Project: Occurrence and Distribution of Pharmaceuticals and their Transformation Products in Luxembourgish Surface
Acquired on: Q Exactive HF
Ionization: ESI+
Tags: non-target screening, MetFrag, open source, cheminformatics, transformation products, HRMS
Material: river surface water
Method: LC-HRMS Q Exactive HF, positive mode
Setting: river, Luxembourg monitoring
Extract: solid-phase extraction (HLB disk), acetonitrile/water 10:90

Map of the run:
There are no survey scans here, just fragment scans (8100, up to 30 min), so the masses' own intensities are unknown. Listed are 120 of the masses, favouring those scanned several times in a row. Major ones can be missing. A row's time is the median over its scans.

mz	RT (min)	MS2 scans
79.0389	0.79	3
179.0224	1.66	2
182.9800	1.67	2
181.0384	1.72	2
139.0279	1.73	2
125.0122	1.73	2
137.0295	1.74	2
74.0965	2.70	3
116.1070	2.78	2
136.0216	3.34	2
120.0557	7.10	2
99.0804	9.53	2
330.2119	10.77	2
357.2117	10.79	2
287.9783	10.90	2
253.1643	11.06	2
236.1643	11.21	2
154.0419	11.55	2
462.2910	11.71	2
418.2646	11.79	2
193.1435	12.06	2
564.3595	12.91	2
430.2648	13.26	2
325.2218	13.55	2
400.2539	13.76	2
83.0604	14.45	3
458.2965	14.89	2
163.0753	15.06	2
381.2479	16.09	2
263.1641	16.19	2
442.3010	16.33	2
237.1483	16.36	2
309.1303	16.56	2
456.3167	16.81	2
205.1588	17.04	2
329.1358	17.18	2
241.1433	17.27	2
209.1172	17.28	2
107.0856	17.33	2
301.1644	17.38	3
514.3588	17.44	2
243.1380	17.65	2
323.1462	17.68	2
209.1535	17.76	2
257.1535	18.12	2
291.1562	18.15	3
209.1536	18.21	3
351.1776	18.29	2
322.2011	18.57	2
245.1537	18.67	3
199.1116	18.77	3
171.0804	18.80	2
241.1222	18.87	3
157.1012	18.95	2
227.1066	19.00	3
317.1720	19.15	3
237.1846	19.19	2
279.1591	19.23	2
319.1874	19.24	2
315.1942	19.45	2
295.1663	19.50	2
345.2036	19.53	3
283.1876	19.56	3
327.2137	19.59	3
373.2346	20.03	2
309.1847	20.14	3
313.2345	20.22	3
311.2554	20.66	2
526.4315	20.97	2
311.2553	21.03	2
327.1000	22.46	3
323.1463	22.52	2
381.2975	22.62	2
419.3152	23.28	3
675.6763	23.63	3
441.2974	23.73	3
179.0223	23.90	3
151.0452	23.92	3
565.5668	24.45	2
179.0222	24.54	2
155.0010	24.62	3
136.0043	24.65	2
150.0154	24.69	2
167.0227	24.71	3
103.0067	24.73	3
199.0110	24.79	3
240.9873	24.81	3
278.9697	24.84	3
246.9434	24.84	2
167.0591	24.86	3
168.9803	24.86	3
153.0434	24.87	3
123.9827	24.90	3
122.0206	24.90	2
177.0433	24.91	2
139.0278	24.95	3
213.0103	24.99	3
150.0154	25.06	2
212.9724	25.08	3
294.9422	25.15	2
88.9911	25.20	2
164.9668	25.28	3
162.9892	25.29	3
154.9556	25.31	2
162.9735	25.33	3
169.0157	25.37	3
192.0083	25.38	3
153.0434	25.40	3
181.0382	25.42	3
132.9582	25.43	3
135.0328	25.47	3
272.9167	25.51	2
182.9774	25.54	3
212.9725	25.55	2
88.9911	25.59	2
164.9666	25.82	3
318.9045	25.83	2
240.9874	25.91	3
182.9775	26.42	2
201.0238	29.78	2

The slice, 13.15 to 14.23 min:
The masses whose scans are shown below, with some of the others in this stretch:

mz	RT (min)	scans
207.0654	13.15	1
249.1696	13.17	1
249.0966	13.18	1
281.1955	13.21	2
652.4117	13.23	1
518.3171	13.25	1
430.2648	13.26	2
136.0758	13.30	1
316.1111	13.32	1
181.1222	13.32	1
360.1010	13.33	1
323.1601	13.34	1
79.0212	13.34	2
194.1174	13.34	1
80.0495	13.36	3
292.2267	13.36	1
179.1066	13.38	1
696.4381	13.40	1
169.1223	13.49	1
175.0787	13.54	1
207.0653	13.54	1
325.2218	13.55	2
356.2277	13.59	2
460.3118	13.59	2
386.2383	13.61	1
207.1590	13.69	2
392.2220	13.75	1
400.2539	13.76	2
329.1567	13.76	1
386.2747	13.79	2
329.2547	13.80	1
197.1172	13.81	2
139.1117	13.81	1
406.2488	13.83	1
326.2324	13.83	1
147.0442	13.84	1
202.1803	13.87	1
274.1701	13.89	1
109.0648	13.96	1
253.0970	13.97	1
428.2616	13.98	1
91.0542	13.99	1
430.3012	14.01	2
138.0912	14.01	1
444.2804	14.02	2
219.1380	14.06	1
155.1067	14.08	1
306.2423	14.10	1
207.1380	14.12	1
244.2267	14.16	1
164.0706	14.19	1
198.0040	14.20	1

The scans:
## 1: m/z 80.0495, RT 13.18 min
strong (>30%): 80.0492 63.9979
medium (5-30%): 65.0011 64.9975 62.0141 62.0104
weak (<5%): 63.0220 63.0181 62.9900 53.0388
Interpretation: Precursor loses NH3 to 63.0220. Ion formula probably C5H6N+.

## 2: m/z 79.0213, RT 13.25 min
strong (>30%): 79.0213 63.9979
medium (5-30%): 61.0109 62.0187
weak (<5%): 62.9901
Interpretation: Precursor loses H2O to 61.0109. Dimethyl sulfoxide, C[S+](C)[O-]; C2H6OS, [M+H]+. No standard was run. Confidence 0.90.
Chance of each structure for C2H6OS [M+H]+: Dimethyl sulfoxide, C[S+](C)[O-], p=0.90; none of these, p=0.10

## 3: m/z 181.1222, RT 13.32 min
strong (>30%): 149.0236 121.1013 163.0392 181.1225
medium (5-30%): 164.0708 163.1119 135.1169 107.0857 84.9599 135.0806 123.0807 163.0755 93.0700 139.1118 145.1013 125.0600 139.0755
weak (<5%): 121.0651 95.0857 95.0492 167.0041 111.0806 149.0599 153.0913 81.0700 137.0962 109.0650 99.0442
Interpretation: Precursor loses H2O to 163.1119, CH2O2 to 135.1169, C2H6O to 135.0806, C2H4O2 to 121.1013. Ion C11H17O2+, likely [M+H]+ of C11H16O2; structure open.

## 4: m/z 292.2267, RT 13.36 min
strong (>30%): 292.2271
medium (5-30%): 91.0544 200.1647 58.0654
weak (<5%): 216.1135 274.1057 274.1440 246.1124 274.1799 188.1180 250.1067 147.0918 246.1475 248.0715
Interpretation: Fragments with one fitting formula: 91.0544 C7H7+, 58.0654 C3H8N+. Often a marker: 91.0544 (benzyl or tropylium); isomers are possible. Candidate ion formulas, none certain: C18H30NO2+ 0.61. The first would be C18H29NO2 as [M+H]+.

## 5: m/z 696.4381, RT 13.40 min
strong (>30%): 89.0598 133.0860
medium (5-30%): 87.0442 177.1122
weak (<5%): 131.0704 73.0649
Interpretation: [M+NH4]+ of C30H62O16, probably HO-PEG15-OH, OCCOCCOCCOCCOCCOCCOCCOCCOCCOCCOCCOCCOCCOCCOCCO. Confidence 0.89. Class: Organooxygen compounds.
Chance of each structure for C30H62O16 [M+NH4]+: HO-PEG15-OH, OCCOCCOCCOCCOCCOCCOCCOCCOCCOCCOCCOCCOCCOCCOCCO, p=0.89; none of these, p=0.11

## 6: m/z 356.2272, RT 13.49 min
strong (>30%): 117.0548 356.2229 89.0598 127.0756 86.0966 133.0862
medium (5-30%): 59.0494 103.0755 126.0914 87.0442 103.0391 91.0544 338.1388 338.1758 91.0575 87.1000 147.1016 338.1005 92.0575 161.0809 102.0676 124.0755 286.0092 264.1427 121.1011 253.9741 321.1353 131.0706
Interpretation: Fragments with one fitting formula: 133.0862 C6H13O3+, 127.0756 C7H11O2+, 117.0548 C5H9O3+, 89.0598 C4H9O2+, 86.0966 C5H12N+. Often a marker: 133.0862 (polyethylene glycol unit), 89.0598 (polyethylene glycol unit), 86.0966 (leucine or isoleucine immonium); isomers are possible. Candidate ion formulas, none certain: C15H34NO8+ 0.52.

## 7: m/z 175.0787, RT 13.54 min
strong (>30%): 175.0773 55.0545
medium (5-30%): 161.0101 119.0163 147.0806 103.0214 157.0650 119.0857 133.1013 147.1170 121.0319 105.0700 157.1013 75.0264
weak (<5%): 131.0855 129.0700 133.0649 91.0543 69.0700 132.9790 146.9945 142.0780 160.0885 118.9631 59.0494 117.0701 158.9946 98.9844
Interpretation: Precursor loses C4H8 to 119.0163. Ion C8H15O2S+, likely [M+H]+ of C8H14O2S; structure open. Confidence 0.81.

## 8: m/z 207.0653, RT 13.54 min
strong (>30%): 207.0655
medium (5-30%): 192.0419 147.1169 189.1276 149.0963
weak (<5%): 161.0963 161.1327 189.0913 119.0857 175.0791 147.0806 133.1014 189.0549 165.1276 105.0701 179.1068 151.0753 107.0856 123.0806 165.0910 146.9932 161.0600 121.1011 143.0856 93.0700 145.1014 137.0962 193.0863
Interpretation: Precursor loses H2O to 189.0549, CH2O2 to 161.0600. Ion C11H11O4+, likely [M+H]+ of C11H10O4; structure open.

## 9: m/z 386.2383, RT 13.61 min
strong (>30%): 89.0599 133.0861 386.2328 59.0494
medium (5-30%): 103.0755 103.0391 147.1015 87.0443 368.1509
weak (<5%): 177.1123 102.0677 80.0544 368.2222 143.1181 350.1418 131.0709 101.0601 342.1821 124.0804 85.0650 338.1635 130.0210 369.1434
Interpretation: Fragments with one fitting formula: 133.0861 C6H13O3+, 103.0755 C5H11O2+, 103.0391 C4H7O3+, 89.0599 C4H9O2+, 59.0494 C3H7O+. Often a marker: 133.0861 (polyethylene glycol unit), 89.0599 (polyethylene glycol unit); isomers are possible. Candidate ion formulas, none certain: C16H36NO9+ 0.47.

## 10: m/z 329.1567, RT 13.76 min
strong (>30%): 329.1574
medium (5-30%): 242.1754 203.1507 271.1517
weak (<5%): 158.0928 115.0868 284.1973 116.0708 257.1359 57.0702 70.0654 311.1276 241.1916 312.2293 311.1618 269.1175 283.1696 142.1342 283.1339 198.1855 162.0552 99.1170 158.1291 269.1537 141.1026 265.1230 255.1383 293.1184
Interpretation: Fragments with one fitting formula: 158.0928 C6H12N3O2+, 116.0708 C5H10NO2+, 115.0868 C5H11N2O+, 70.0654 C4H8N+, 57.0702 C4H9+. Often a marker: 70.0654 (proline immonium); isomers are possible.

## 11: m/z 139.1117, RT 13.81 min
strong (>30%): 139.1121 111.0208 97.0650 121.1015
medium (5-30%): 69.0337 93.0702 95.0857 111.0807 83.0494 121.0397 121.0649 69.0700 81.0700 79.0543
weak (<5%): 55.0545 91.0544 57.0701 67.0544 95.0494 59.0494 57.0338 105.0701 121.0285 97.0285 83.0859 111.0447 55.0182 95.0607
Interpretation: Precursor loses H2O to 121.1015, C2H4 to 111.0807, C3H6 to 97.0650, C2H6O to 93.0702. Ion formula C9H15O+; adduct and structure open. Confidence 1.00.

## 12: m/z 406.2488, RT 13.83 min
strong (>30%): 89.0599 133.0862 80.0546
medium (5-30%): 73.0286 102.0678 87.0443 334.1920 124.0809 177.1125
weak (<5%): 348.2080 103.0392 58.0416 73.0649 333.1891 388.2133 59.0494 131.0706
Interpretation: Fragments with one fitting formula: 133.0862 C6H13O3+, 89.0599 C4H9O2+, 87.0443 C4H7O2+, 73.0286 C3H5O2+. Often a marker: 133.0862 (polyethylene glycol unit), 89.0599 (polyethylene glycol unit); isomers are possible.

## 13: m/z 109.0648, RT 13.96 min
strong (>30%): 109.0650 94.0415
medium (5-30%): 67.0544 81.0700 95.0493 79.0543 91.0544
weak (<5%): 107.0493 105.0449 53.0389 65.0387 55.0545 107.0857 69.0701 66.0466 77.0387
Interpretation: Ion formula C7H9O+; adduct and structure open. Confidence 1.00.

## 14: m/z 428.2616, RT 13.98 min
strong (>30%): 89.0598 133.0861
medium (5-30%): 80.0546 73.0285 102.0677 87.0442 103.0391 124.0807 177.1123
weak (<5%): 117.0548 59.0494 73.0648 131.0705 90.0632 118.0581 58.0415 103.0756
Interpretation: Fragments with one fitting formula: 133.0861 C6H13O3+, 103.0391 C4H7O3+, 89.0598 C4H9O2+, 87.0442 C4H7O2+, 73.0285 C3H5O2+. Often a marker: 133.0861 (polyethylene glycol unit), 89.0598 (polyethylene glycol unit); isomers are possible. Candidate ion formulas, none certain: C20H39NNaO7+ 0.15.

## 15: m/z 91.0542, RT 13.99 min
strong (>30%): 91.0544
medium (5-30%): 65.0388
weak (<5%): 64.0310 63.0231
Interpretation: Ion formula C7H7+; adduct and structure open. Confidence 0.97.

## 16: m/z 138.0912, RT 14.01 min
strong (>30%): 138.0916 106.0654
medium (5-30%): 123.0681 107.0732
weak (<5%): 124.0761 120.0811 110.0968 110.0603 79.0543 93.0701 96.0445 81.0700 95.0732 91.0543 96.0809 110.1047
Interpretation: Ion C8H12NO+, likely [M+H]+ of C8H11NO; structure open. Confidence 0.93.
Chance of each structure for C8H11NO [M+H]+: 2-Methoxy-5-methylaniline, COc1ccc(C)cc1N, p=0.22; 4-methoxy-3-methylaniline, COc1ccc(N)cc1C, p=0.16; 4-Methoxy-2-methylaniline, COc1ccc(N)c(C)c1, p=0.12; none of these, p=0.50

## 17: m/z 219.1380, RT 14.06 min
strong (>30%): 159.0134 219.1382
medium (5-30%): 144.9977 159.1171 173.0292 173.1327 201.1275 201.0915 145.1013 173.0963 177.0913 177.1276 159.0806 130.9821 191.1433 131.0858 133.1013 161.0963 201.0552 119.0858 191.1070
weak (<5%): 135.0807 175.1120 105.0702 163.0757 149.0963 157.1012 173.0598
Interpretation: Precursor loses H2O to 201.1275, CH2O2 to 173.1327, C2H4O2 to 159.1171. Ion formula C14H19O2+; adduct and structure open.

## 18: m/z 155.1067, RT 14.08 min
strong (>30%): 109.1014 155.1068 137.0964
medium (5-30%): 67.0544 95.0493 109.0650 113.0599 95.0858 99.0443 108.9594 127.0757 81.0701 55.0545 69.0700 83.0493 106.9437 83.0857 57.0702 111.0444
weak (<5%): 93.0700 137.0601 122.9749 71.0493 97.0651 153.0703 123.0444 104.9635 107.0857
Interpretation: Ion C9H15O2+, likely [M+H]+ of C9H14O2; structure open. Confidence 0.92.

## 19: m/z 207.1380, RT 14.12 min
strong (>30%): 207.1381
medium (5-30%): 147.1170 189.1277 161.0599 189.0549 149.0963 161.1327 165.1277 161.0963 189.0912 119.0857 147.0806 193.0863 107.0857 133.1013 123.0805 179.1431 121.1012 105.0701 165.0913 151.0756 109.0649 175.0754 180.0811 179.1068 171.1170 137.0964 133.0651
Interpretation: Ion formula C13H19O2+; adduct and structure open. Confidence 1.00.

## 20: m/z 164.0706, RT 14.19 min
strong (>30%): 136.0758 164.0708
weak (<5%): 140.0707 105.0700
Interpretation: Ion formula C9H10NO2+; adduct and structure open. Confidence 1.00.

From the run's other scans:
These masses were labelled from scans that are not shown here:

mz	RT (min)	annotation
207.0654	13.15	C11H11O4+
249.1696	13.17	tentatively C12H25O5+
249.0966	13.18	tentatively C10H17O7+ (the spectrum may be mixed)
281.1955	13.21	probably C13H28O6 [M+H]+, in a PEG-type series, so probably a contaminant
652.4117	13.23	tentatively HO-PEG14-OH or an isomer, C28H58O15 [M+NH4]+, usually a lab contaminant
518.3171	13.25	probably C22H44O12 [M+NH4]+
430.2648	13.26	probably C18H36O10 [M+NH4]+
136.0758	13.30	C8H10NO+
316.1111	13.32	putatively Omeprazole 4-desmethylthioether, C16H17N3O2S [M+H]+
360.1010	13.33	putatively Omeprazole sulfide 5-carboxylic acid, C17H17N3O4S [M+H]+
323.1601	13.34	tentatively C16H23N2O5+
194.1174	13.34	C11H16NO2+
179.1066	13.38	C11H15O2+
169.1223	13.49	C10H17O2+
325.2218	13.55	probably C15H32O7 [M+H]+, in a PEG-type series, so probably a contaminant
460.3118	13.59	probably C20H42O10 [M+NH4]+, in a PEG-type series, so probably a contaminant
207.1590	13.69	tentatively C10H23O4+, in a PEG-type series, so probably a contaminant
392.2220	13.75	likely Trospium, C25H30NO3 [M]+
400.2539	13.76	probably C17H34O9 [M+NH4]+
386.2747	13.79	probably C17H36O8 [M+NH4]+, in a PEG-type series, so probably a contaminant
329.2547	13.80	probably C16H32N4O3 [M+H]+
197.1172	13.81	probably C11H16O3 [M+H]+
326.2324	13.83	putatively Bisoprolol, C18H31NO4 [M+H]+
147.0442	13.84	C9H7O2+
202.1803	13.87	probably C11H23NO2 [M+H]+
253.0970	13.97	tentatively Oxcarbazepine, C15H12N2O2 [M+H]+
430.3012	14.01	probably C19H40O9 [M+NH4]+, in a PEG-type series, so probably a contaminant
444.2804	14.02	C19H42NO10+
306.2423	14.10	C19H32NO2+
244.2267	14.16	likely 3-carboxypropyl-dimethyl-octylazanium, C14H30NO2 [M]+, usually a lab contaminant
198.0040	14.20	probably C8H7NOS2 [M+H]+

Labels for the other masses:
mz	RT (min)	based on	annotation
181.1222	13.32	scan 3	probably C11H16O2 [M+H]+
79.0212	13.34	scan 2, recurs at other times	Dimethyl sulfoxide, C2H6OS [M+H]+, usually a lab contaminant (perhaps background, or a peak's tail)
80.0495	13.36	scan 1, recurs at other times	tentatively C5H6N+ (perhaps background, or a peak's tail)
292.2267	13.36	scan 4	no label
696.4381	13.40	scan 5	likely HO-PEG15-OH, C30H62O16 [M+NH4]+, usually a lab contaminant
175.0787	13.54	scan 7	probably C8H14O2S [M+H]+
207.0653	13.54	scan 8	probably C11H10O4 [M+H]+
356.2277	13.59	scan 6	no label
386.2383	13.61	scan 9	no label
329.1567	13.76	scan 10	no label
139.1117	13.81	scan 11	C9H15O+
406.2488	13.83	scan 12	no label
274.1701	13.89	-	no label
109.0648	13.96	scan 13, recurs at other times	C7H9O+ (perhaps background, or a peak's tail)
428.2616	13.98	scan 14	no label
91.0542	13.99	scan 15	C7H7+
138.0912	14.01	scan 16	probably C8H11NO [M+H]+
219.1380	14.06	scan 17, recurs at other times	probably C14H19O2+ (perhaps background, or a peak's tail)
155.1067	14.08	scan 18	probably C9H14O2 [M+H]+
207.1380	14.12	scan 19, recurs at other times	C13H19O2+ (perhaps background, or a peak's tail)
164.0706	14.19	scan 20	C9H10NO2+